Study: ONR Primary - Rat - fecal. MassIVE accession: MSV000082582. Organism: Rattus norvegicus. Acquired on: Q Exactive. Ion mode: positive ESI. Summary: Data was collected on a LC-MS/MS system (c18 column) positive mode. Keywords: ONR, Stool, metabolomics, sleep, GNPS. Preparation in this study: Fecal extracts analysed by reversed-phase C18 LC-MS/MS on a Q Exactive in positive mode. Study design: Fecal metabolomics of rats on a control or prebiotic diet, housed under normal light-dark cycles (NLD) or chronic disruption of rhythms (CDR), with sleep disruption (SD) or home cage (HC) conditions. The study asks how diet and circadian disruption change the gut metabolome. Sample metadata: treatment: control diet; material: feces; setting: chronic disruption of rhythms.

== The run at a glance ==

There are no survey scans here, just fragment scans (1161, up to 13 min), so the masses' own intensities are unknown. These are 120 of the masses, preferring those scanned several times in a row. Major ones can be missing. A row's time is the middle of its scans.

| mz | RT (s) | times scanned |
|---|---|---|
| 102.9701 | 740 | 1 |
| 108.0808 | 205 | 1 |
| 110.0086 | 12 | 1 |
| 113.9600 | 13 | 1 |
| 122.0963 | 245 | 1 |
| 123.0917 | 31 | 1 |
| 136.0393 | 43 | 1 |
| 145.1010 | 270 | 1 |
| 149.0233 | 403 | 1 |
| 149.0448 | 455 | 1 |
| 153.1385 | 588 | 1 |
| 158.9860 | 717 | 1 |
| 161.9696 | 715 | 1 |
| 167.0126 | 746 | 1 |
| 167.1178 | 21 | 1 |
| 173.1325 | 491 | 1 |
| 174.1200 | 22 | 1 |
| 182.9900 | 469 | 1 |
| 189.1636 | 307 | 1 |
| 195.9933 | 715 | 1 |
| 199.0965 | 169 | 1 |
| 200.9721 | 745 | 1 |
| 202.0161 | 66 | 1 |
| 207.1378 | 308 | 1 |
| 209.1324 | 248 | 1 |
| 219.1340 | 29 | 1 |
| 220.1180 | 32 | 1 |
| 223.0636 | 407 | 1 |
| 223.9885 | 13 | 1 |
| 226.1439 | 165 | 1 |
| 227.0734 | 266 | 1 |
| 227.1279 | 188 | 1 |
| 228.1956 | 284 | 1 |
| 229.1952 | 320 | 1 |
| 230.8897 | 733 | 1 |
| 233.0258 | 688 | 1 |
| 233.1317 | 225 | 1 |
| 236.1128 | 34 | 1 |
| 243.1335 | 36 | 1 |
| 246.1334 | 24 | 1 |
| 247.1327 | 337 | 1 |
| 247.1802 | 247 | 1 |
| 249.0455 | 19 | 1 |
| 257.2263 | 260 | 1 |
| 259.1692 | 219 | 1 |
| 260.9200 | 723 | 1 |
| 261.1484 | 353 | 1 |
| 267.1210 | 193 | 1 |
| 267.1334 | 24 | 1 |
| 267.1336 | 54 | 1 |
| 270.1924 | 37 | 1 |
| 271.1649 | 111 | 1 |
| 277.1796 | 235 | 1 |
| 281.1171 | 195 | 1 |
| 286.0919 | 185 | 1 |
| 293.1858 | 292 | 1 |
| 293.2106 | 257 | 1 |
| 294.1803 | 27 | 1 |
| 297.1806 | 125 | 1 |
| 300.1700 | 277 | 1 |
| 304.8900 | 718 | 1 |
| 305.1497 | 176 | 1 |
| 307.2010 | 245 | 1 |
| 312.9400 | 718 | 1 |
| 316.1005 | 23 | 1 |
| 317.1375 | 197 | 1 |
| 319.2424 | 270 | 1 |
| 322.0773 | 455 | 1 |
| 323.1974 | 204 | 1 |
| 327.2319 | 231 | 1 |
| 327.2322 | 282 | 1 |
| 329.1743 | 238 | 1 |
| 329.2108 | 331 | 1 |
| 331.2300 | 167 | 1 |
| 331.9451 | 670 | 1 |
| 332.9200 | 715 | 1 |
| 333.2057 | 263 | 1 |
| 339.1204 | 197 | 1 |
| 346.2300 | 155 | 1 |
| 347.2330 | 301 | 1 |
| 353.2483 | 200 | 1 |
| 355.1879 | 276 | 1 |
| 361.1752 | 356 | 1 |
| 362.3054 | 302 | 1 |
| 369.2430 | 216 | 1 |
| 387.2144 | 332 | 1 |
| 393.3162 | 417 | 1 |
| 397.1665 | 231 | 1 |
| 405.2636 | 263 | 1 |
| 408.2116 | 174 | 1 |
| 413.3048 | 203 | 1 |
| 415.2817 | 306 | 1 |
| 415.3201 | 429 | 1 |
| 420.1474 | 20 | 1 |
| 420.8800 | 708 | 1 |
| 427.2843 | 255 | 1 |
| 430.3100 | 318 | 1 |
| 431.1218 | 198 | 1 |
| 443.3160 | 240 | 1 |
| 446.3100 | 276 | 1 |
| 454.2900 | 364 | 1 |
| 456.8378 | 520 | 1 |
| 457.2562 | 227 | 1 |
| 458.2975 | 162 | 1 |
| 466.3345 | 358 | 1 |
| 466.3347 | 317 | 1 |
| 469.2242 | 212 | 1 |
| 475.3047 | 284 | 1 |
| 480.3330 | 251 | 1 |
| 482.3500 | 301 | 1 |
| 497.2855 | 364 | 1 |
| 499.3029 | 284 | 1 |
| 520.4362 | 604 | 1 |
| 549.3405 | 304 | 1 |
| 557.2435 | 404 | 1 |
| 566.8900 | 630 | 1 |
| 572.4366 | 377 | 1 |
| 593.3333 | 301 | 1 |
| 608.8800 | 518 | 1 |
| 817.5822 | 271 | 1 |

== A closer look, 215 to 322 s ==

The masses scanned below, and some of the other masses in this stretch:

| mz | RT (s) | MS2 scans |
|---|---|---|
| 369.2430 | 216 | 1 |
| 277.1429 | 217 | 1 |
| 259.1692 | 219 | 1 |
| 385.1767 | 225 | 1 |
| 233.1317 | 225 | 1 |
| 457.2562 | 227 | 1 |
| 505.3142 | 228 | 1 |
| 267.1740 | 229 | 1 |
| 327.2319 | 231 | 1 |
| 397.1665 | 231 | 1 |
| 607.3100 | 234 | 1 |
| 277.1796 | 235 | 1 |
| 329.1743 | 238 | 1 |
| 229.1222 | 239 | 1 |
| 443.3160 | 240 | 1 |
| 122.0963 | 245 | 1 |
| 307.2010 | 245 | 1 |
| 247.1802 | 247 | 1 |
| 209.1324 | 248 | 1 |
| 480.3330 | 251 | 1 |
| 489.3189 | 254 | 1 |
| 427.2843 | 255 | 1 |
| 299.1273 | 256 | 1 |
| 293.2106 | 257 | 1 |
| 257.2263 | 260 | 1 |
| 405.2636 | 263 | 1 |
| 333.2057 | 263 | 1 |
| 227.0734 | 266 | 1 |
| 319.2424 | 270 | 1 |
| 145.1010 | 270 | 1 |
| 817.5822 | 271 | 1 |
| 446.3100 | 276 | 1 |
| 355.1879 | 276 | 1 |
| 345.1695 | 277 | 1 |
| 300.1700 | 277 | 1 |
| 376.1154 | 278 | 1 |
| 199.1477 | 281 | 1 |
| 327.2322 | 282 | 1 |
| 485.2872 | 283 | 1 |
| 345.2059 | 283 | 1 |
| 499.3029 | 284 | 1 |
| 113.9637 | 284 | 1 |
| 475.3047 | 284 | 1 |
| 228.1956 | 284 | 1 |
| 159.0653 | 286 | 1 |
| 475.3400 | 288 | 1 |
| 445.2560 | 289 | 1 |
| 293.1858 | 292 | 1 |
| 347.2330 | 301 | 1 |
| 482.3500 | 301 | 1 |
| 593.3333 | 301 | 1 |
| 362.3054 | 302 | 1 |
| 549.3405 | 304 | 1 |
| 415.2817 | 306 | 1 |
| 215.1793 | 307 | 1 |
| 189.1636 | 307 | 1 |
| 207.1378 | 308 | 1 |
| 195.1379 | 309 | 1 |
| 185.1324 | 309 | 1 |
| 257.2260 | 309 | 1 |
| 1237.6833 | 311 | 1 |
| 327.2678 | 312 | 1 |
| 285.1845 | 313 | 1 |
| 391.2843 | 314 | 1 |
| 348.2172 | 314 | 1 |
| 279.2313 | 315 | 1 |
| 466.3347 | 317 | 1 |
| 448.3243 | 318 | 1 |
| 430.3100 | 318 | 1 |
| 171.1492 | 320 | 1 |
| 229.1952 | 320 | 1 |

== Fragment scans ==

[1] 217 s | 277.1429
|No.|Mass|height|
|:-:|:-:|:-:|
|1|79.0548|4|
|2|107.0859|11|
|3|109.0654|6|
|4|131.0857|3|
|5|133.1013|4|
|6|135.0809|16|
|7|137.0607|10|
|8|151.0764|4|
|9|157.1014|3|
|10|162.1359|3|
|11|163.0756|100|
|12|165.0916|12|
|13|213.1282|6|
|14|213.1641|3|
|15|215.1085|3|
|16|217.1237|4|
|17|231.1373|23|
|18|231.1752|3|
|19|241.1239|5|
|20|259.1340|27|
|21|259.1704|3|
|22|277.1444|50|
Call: C16H21O4+; most likely C16H20O4 as [M+H]+. No structure assigned. (p = 0.73).
Peak formulas, by exact mass:
107.0859 = C8H11+
109.0654 = C7H9O+
135.0809 = C9H11O+
137.0607 = C8H9O2+
163.0756 = C10H11O2+
165.0916 = C10H13O2+
213.1282 = C15H17O+
231.1373 = C15H19O2+
259.1340 = C16H19O3+
277.1444 = C16H21O4+ (precursor)
Possible structures (probability):
CC(=CCC1=C(C)C(=O)C(C)=C(C)C1=O)CCC(=O)O as [M+H]+ 32%
CC1=C(C)C(=O)C(CCC2(C)CCC(=O)O2)=C(C)C1=O as [M+H]+ 14%
Tocopheronic acid, CC1=C(C)C(=O)C(CCC(C)(O)CCC(=O)O)=C(C)C1=O as [M+H-H2O]+ 7%
none of these 47%

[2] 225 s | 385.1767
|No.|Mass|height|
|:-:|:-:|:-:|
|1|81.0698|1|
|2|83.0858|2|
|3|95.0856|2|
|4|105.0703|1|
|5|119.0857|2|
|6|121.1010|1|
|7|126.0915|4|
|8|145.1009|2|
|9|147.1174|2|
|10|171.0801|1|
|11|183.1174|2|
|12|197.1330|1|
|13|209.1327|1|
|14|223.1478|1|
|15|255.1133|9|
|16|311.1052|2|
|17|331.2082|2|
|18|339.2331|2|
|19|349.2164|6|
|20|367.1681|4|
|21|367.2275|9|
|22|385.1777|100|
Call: Fragments with one fitting formula: 147.1174 C11H15+, 145.1009 C11H13+, 126.0915 C7H12NO+, 121.1010 C9H13+, 119.0857 C9H11+, 105.0703 C8H9+, 95.0856 C7H11+, 83.0858 C6H11+, 81.0698 C6H9+. No formula scored well. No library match.

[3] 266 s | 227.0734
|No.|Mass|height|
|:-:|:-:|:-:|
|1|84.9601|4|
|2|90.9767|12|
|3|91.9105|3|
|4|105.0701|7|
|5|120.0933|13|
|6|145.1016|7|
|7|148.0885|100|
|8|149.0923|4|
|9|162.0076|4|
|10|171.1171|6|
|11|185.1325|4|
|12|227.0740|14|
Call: Tentative formulas, best first: C11H15O3S+ 0.51. The first would be C11H14O3S as [M+H]+. Assuming C11H15O3S+: assigned ions: 145.1016 C11H13+, 105.0701 C8H9+. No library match.

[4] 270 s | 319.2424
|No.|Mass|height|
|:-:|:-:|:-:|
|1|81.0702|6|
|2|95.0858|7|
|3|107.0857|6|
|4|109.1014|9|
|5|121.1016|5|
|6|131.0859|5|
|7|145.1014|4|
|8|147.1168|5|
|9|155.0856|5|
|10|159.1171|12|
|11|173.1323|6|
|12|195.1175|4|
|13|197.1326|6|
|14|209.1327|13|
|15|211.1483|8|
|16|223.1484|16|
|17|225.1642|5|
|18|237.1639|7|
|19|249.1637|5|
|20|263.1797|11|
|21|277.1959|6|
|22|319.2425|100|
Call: Best ion formula, uncertain: C24H31+. (p = 0.77).
Peak formulas, by exact mass:
81.0702 = C6H9+
95.0858 = C7H11+
107.0857 = C8H11+
109.1014 = C8H13+
121.1016 = C9H13+
131.0859 = C10H11+
145.1014 = C11H13+
147.1168 = C11H15+
155.0856 = C12H11+
159.1171 = C12H15+
173.1323 = C13H17+
195.1175 = C15H15+
197.1326 = C15H17+
209.1327 = C16H17+
211.1483 = C16H19+
223.1484 = C17H19+
225.1642 = C17H21+
237.1639 = C18H21+
249.1637 = C19H21+
263.1797 = C20H23+
277.1959 = C21H25+
319.2425 = C24H31+ (precursor)

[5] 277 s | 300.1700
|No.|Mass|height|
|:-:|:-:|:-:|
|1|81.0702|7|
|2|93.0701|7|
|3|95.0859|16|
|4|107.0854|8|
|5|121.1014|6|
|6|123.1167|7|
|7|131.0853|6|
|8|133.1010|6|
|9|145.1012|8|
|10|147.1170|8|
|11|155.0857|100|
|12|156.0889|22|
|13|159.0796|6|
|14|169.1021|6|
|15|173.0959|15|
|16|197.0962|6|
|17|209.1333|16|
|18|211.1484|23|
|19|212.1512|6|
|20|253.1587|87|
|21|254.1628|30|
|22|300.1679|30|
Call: Tentative formulas, best first: C17H22N3O2+ 0.76. The first would be C17H21N3O2 as [M+H]+. Assuming C17H22N3O2+: peaks explained: 211.1484 C16H19+, 209.1333 C16H17+, 197.0962 C14H13O+, 173.0959 C12H13O+, 169.1021 C13H13+, 155.0857 C12H11+, 147.1170 C11H15+, 145.1012 C11H13+, 133.1010 C10H13+, 131.0853 C10H11+, 123.1167 C9H15+, 121.1014 C9H13+, 107.0854 C8H11+, 95.0859 C7H11+, 93.0701 C7H9+, 81.0702 C6H9+. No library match.

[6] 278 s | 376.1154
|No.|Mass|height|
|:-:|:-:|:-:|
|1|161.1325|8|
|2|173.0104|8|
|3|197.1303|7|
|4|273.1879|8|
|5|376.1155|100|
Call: Best ion formula, uncertain: C20H19NNaO5+.

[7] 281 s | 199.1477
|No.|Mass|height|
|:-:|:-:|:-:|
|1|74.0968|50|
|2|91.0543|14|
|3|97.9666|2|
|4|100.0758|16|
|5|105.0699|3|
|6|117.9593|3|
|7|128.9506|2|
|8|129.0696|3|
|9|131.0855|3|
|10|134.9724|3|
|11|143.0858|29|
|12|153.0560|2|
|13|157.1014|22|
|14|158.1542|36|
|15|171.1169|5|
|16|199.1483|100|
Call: Best ion formula, uncertain: C15H19+. Possibly formed in the source.

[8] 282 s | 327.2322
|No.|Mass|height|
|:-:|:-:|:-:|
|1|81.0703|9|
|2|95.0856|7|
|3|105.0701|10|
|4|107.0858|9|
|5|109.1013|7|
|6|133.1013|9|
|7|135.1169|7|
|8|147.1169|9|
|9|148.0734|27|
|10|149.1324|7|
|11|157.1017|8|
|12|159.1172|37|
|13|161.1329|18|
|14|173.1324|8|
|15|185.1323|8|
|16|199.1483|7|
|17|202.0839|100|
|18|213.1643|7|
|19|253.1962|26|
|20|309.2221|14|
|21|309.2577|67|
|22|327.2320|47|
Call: Composition C22H31O2+; not identified further.

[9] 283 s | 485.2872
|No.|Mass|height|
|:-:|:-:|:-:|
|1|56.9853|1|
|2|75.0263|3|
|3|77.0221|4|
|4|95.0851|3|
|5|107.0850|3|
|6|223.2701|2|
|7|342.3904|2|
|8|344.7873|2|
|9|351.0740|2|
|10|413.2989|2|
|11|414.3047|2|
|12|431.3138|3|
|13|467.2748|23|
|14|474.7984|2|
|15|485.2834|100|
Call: Fragments with one fitting formula: 107.0850 C8H11+, 95.0851 C7H11+. No formula scored well. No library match.

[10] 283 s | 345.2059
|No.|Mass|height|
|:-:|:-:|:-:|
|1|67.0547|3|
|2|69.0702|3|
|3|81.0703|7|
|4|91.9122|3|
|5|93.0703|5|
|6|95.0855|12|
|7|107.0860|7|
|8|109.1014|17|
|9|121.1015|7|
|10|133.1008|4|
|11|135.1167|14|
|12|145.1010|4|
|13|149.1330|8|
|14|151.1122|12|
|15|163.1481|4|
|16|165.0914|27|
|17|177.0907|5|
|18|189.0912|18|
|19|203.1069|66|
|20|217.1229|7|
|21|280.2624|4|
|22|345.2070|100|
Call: C21H29O4+; most likely C21H28O4 as [M+H]+. No structure assigned. (p = 0.78).
Peak formulas, by exact mass:
67.0547 = C5H7+
69.0702 = C5H9+
81.0703 = C6H9+
93.0703 = C7H9+
95.0855 = C7H11+
107.0860 = C8H11+
109.1014 = C8H13+
121.1015 = C9H13+
133.1008 = C10H13+
135.1167 = C10H15+
145.1010 = C11H13+
149.1330 = C11H17+
151.1122 = C10H15O+
163.1481 = C12H19+
165.0914 = C10H13O2+
177.0907 = C11H13O2+
189.0912 = C12H13O2+
203.1069 = C13H15O2+
217.1229 = C14H17O2+
345.2070 = C21H29O4+ (precursor)
Possible structures for C21H28O4 [M+H]+ (probability):
CC(=CCCC1(C)C=Cc2c(C)c(O)c(C)c(C)c2O1)CCC(=O)O (in silico) 15%
none of these 85%

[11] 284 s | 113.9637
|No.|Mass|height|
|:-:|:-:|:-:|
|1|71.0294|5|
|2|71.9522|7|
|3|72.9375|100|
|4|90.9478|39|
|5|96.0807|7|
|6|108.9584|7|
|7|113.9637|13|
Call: Probably not a sample metabolite as such: iron adduct ion, FeC2H4NO+. (p = 0.97)

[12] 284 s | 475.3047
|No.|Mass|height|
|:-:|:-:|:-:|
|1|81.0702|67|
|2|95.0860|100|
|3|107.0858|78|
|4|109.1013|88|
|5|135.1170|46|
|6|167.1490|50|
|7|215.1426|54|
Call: Best ion formula, uncertain: C28H43O6+. (p = 0.76).
Peak formulas, by exact mass:
81.0702 = C6H9+
95.0860 = C7H11+
107.0858 = C8H11+
109.1013 = C8H13+
135.1170 = C10H15+
215.1426 = C15H19O+
Possible structures for C28H42O6 [M+H]+ (probability):
Skeletocutin M, CC1=C(CCCCCCCCCCCCCCCCCCC2=C(C)C(=O)OC2=O)C(=O)OC1=O 11%
none of these 89%

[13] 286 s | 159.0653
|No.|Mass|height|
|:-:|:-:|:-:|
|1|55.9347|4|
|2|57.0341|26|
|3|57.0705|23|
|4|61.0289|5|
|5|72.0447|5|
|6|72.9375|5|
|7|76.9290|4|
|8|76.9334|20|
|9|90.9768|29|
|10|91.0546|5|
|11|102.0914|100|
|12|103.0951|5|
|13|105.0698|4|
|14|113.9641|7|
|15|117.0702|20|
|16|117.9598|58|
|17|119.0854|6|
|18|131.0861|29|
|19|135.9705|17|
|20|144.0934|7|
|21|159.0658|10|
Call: Best ion formula, uncertain: C7H11O4+. The call may need more than this one scan.

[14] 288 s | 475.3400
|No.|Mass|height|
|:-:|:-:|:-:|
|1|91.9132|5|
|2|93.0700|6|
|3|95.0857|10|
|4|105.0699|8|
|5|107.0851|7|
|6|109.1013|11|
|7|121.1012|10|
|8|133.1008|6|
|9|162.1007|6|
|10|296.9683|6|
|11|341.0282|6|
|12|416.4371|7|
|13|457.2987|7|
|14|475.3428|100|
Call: Best ion formula, uncertain: C29H47O5+. A better scan would help confirm this. (p = 0.70).
Peak formulas, by exact mass:
93.0700 = C7H9+
95.0857 = C7H11+
105.0699 = C8H9+
107.0851 = C8H11+
109.1013 = C8H13+
121.1012 = C9H13+
133.1008 = C10H13+
475.3428 = C29H47O5+ (precursor)

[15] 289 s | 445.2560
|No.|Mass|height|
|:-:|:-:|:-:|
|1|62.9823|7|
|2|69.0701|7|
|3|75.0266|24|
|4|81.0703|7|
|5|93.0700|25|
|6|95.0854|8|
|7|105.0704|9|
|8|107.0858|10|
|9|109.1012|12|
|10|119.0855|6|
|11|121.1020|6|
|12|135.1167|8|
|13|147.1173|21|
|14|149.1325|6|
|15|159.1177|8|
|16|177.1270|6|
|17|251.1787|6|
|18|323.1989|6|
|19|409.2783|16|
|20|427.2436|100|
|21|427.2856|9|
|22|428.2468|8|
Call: C24H38NaO6+; most likely C24H38O6 as [M+Na]+. No structure assigned.

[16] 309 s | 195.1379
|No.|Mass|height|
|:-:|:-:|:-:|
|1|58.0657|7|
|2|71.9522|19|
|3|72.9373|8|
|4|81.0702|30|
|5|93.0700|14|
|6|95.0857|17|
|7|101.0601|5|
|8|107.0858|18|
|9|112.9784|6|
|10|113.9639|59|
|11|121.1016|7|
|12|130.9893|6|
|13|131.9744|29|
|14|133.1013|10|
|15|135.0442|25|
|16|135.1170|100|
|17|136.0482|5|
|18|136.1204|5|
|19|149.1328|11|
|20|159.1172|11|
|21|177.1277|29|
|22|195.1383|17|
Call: C12H19O2+; most likely C12H18O2 as [M+H]+. No structure assigned. (p = 0.96). Likely class: Lactones.
Peak formulas, by exact mass:
81.0702 = C6H9+
93.0700 = C7H9+
95.0857 = C7H11+
101.0601 = C5H9O2+
107.0858 = C8H11+
121.1016 = C9H13+
133.1013 = C10H13+
135.1170 = C10H15+
149.1328 = C11H17+
159.1172 = C12H15+
177.1277 = C12H17O+
195.1383 = C12H19O2+ (precursor)

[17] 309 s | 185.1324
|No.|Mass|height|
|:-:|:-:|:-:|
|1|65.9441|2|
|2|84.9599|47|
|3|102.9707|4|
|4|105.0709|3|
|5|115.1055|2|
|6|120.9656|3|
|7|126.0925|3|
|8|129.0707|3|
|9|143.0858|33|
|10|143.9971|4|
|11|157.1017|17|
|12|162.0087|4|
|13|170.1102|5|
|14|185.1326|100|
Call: Best ion formula, uncertain: C14H17+. A better scan would help confirm this. (p = 0.83).
Peak formulas, by exact mass:
105.0709 = C8H9+
129.0707 = C10H9+
143.0858 = C11H11+
157.1017 = C12H13+
185.1326 = C14H17+ (precursor)

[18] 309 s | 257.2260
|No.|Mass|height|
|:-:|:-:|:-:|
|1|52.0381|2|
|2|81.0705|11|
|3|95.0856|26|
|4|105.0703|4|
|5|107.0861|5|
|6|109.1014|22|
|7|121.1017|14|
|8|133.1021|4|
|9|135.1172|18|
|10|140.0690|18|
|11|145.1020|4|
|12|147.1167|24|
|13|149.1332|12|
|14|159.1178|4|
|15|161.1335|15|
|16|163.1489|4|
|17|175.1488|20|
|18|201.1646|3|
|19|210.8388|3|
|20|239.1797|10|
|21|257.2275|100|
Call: Composition C19H29+; not identified further. (p = 1.00).
Peak formulas, by exact mass:
81.0705 = C6H9+
95.0856 = C7H11+
105.0703 = C8H9+
107.0861 = C8H11+
109.1014 = C8H13+
121.1017 = C9H13+
133.1021 = C10H13+
135.1172 = C10H15+
145.1020 = C11H13+
147.1167 = C11H15+
149.1332 = C11H17+
159.1178 = C12H15+
161.1335 = C12H17+
163.1489 = C12H19+
175.1488 = C13H19+
201.1646 = C15H21+
257.2275 = C19H29+ (precursor)

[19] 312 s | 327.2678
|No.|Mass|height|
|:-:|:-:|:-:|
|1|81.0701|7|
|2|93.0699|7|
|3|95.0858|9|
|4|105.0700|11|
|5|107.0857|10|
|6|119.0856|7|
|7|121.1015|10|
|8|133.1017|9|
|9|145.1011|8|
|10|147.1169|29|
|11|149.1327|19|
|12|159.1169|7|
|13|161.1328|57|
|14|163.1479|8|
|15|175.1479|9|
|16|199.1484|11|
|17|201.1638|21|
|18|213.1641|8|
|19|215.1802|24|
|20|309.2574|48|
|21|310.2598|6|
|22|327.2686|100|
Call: Composition C23H35O+; not identified further. (p = 1.00). Likely class: Steroids and steroid derivatives.
Peak formulas, by exact mass:
81.0701 = C6H9+
93.0699 = C7H9+
95.0858 = C7H11+
105.0700 = C8H9+
107.0857 = C8H11+
119.0856 = C9H11+
121.1015 = C9H13+
133.1017 = C10H13+
145.1011 = C11H13+
147.1169 = C11H15+
149.1327 = C11H17+
159.1169 = C12H15+
161.1328 = C12H17+
163.1479 = C12H19+
175.1479 = C13H19+
199.1484 = C15H19+
201.1638 = C15H21+
213.1641 = C16H21+
215.1802 = C16H23+
309.2574 = C23H33+
327.2686 = C23H35O+ (precursor)

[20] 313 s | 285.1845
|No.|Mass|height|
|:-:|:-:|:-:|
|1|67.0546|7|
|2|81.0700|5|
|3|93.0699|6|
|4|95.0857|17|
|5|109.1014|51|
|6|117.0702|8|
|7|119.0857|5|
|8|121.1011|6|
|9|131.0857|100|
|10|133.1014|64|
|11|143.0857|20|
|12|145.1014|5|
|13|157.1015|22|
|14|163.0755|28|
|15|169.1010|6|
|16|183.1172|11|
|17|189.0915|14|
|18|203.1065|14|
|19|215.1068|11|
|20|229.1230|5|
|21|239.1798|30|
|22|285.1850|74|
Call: Composition C19H25O2+; not identified further. (p = 1.00).
Peak formulas, by exact mass:
67.0546 = C5H7+
81.0700 = C6H9+
93.0699 = C7H9+
95.0857 = C7H11+
109.1014 = C8H13+
117.0702 = C9H9+
119.0857 = C9H11+
121.1011 = C9H13+
131.0857 = C10H11+
133.1014 = C10H13+
143.0857 = C11H11+
145.1014 = C11H13+
157.1015 = C12H13+
163.0755 = C10H11O2+
169.1010 = C13H13+
183.1172 = C14H15+
189.0915 = C12H13O2+
203.1065 = C13H15O2+
215.1068 = C14H15O2+
229.1230 = C15H17O2+
239.1798 = C18H23+
285.1850 = C19H25O2+ (precursor)

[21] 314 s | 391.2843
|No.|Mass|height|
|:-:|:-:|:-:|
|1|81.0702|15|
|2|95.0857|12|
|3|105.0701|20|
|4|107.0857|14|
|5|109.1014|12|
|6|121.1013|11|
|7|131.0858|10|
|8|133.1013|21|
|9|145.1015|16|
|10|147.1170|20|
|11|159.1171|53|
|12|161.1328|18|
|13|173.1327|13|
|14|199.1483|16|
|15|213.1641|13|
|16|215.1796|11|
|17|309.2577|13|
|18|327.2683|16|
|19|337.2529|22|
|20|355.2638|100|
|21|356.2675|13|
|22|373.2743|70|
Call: C24H39O4+; most likely C24H38O4 as [M+H]+. No structure assigned. (p = 0.81). Likely class: Steroids and steroid derivatives.
Peak formulas, by exact mass:
81.0702 = C6H9+
95.0857 = C7H11+
105.0701 = C8H9+
107.0857 = C8H11+
109.1014 = C8H13+
121.1013 = C9H13+
131.0858 = C10H11+
133.1013 = C10H13+
145.1015 = C11H13+
147.1170 = C11H15+
159.1171 = C12H15+
161.1328 = C12H17+
173.1327 = C13H17+
199.1483 = C15H19+
213.1641 = C16H21+
215.1796 = C16H23+
309.2577 = C23H33+
327.2683 = C23H35O+
337.2529 = C24H33O+
355.2638 = C24H35O2+
373.2743 = C24H37O3+
Possible structures for C24H38O4 [M+H]+ (probability):
CC(CCC(=O)O)C1CCC2C3CC(=O)C4CC(O)CCC4(C)C3CCC12C 9%
3beta,7beta-Dihydroxychol-5-en-24-oic Acid, CC(CCC(=O)O)C1CCC2C3C(O)C=C4CC(O)CCC4(C)C3CCC12C 5%
none of these 86%

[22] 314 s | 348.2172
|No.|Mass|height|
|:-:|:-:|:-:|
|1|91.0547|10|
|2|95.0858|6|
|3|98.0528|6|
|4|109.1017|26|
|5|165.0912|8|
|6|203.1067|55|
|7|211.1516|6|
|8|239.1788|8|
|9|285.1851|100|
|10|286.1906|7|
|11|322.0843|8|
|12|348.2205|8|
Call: Composition C20H30NO4+; not identified further. (p = 1.00). Likely class: Prenol lipids.
Peak formulas, by exact mass:
91.0547 = C7H7+
95.0858 = C7H11+
109.1017 = C8H13+
165.0912 = C10H13O2+
203.1067 = C13H15O2+
239.1788 = C18H23+
285.1851 = C19H25O2+
348.2205 = C20H30NO4+ (precursor)

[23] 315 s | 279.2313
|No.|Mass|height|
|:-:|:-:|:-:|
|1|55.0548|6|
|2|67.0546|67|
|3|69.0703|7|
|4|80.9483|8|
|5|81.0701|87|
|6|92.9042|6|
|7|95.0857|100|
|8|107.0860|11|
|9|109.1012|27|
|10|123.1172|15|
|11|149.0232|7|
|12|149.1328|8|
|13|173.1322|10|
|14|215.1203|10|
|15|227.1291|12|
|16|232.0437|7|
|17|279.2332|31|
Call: Composition C18H31O2+; not identified further. (p = 1.00). Likely class: Fatty Acyls.
Peak formulas, by exact mass:
55.0548 = C4H7+
67.0546 = C5H7+
69.0703 = C5H9+
81.0701 = C6H9+
95.0857 = C7H11+
107.0860 = C8H11+
109.1012 = C8H13+
123.1172 = C9H15+
149.1328 = C11H17+
279.2332 = C18H31O2+ (precursor)

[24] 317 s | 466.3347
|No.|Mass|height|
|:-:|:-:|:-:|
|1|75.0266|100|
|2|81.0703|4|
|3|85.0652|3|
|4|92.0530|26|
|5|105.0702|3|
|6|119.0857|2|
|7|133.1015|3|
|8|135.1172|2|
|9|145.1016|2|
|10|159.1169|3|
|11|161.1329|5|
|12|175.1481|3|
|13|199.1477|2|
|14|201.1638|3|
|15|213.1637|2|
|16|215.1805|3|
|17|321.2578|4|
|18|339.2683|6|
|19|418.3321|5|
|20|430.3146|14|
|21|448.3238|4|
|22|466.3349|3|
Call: [M+H]+ of C27H47NO3S; a weak lead is CSCCNC(=O)CCC(C)C1CCC2C3CCC4CC(O)CCC4(C)C3CC(O)C12C or something close to it. (p = 0.52). Likely class: Steroids and steroid derivatives.
Peak formulas, by exact mass:
75.0266 = C3H7S+
81.0703 = C6H9+
92.0530 = C3H10NS+
161.1329 = C12H17+
321.2578 = C24H33+
339.2683 = C24H35O+
418.3321 = C26H44NO3+
430.3146 = C27H44NOS+
448.3238 = C27H46NO2S+
466.3349 = C27H48NO3S+ (precursor)
Possible structures for C27H47NO3S [M+H]+ (probability):
CSCCNC(=O)CCC(C)C1CCC2C3CCC4CC(O)CCC4(C)C3CC(O)C12C 25%
CSCCNC(=O)CCC(C)C1CCC2C3C(O)CC4CC(O)CCC4(C)C3CCC12C 19%
none of these 56%

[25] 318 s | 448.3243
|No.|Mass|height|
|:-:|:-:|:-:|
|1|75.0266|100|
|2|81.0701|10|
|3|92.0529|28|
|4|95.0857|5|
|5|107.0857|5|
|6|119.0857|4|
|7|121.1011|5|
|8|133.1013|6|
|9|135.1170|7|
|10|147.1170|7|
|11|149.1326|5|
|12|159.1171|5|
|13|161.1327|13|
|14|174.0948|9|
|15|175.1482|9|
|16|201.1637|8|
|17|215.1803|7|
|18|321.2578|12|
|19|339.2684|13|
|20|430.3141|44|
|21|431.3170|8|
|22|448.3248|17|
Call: Elutes with scan 24, and together they fit one molecule, C27H47NO3S, as [M+H]+ there and [M+H-H2O]+ here. The ion is then C27H46NO2S+.
Peak formulas, by exact mass:
75.0266 = C3H7S+
81.0701 = C6H9+
92.0529 = C3H10NS+
95.0857 = C7H11+
107.0857 = C8H11+
119.0857 = C9H11+
121.1011 = C9H13+
133.1013 = C10H13+
135.1170 = C10H15+
147.1170 = C11H15+
149.1326 = C11H17+
159.1171 = C12H15+
161.1327 = C12H17+
174.0948 = C8H16NOS+
175.1482 = C13H19+
201.1637 = C15H21+
215.1803 = C16H23+
321.2578 = C24H33+
339.2684 = C24H35O+
430.3141 = C27H44NOS+
448.3248 = C27H46NO2S+ (precursor)

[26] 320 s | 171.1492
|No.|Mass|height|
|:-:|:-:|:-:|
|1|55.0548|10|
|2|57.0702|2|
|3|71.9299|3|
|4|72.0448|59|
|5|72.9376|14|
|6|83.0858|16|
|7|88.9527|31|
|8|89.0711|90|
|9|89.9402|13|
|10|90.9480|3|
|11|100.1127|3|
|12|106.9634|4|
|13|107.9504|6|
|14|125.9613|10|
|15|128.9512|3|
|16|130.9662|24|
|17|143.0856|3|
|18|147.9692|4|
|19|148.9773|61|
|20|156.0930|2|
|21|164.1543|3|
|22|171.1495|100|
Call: Composition C9H19N2O+; not identified further. (p = 0.96).
Peak formulas, by exact mass:
55.0548 = C4H7+
72.0448 = C3H6NO+
83.0858 = C6H11+
89.0711 = C3H9N2O+
171.1495 = C9H19N2O+ (precursor)
Possible structures for C9H18N2O [M+H]+ (probability):
3-Cyclohexyl-1,1-dimethylurea, CN(C)C(=O)NC1CCCCC1 38%
none of these 62%

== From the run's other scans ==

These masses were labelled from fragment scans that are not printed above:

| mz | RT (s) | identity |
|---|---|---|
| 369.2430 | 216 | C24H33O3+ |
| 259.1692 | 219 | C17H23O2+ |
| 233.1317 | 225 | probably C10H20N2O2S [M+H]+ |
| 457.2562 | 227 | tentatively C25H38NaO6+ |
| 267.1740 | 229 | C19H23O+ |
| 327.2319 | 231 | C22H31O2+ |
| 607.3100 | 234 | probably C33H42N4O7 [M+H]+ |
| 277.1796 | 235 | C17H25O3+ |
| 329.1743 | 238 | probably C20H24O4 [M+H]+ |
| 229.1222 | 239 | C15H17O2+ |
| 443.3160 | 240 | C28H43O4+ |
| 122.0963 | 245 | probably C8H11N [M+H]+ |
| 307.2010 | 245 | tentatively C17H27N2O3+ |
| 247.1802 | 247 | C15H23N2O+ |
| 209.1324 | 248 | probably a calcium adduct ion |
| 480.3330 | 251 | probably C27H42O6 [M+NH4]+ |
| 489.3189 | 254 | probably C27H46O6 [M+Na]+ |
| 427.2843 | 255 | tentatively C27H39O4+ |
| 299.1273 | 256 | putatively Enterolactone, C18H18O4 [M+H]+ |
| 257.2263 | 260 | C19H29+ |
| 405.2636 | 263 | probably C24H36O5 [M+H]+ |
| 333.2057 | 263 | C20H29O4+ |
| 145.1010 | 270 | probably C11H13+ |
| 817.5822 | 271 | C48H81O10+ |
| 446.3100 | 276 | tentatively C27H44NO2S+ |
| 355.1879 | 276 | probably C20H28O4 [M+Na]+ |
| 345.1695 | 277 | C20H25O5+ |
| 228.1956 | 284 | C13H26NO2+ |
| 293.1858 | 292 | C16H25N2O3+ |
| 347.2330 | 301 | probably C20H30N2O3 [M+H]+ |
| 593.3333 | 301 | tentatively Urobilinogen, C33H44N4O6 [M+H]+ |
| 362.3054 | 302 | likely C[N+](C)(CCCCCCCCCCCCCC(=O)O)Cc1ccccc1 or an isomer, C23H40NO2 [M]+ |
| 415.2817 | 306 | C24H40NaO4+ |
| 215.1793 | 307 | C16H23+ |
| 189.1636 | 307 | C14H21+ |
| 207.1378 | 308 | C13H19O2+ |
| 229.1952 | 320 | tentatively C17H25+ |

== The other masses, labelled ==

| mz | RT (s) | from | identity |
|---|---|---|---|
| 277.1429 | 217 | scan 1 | probably C16H20O4 [M+H]+ |
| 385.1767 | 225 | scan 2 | no label |
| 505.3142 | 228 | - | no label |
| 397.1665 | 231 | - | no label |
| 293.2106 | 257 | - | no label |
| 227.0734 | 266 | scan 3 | no label |
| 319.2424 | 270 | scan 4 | tentatively C24H31+ |
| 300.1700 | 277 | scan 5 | no label |
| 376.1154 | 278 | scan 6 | tentatively C20H19NNaO5+ |
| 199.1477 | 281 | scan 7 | tentatively C15H19+ |
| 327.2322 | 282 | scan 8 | probably C22H31O2+ |
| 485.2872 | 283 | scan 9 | no label |
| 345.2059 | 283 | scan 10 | probably C21H28O4 [M+H]+ |
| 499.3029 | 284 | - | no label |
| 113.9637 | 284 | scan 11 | probably an iron adduct ion |
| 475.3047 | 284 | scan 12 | tentatively C28H43O6+ |
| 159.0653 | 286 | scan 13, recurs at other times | tentatively C7H11O4+ (perhaps background, or a peak's tail) |
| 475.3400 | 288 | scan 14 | tentatively C29H47O5+ |
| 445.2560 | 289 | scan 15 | probably C24H38O6 [M+Na]+ |
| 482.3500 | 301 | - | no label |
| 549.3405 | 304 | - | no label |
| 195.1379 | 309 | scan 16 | probably C12H18O2 [M+H]+ |
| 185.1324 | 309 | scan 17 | tentatively C14H17+ |
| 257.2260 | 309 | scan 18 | C19H29+ |
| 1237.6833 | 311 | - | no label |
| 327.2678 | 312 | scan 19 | C23H35O+ |
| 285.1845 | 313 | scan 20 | C19H25O2+ |
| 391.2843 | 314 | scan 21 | probably C24H38O4 [M+H]+ |
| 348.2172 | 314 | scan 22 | C20H30NO4+ |
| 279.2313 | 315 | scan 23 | C18H31O2+ |
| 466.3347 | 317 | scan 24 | tentatively CSCCNC(=O)CCC(C)C1CCC2C3CCC4CC(O)CCC4(C)C3CC(O)C12C or an isomer, C27H47NO3S [M+H]+ |
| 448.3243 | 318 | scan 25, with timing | probably [M+H-H2O]+ of the molecule that gives 466.3347 (C27H47NO3S) |
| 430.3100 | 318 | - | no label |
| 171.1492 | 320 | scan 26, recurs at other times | C9H19N2O+ (perhaps background, or a peak's tail) |

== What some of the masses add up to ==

- At 317 s, 2 masses probably come from one molecule, tentatively CSCCNC(=O)CCC(C)C1CCC2C3CCC4CC(O)CCC4(C)C3CC(O)C12C or an isomer (C27H47NO3S): 466.3347 [M+H]+ and 448.3243 [M+H-H2O]+.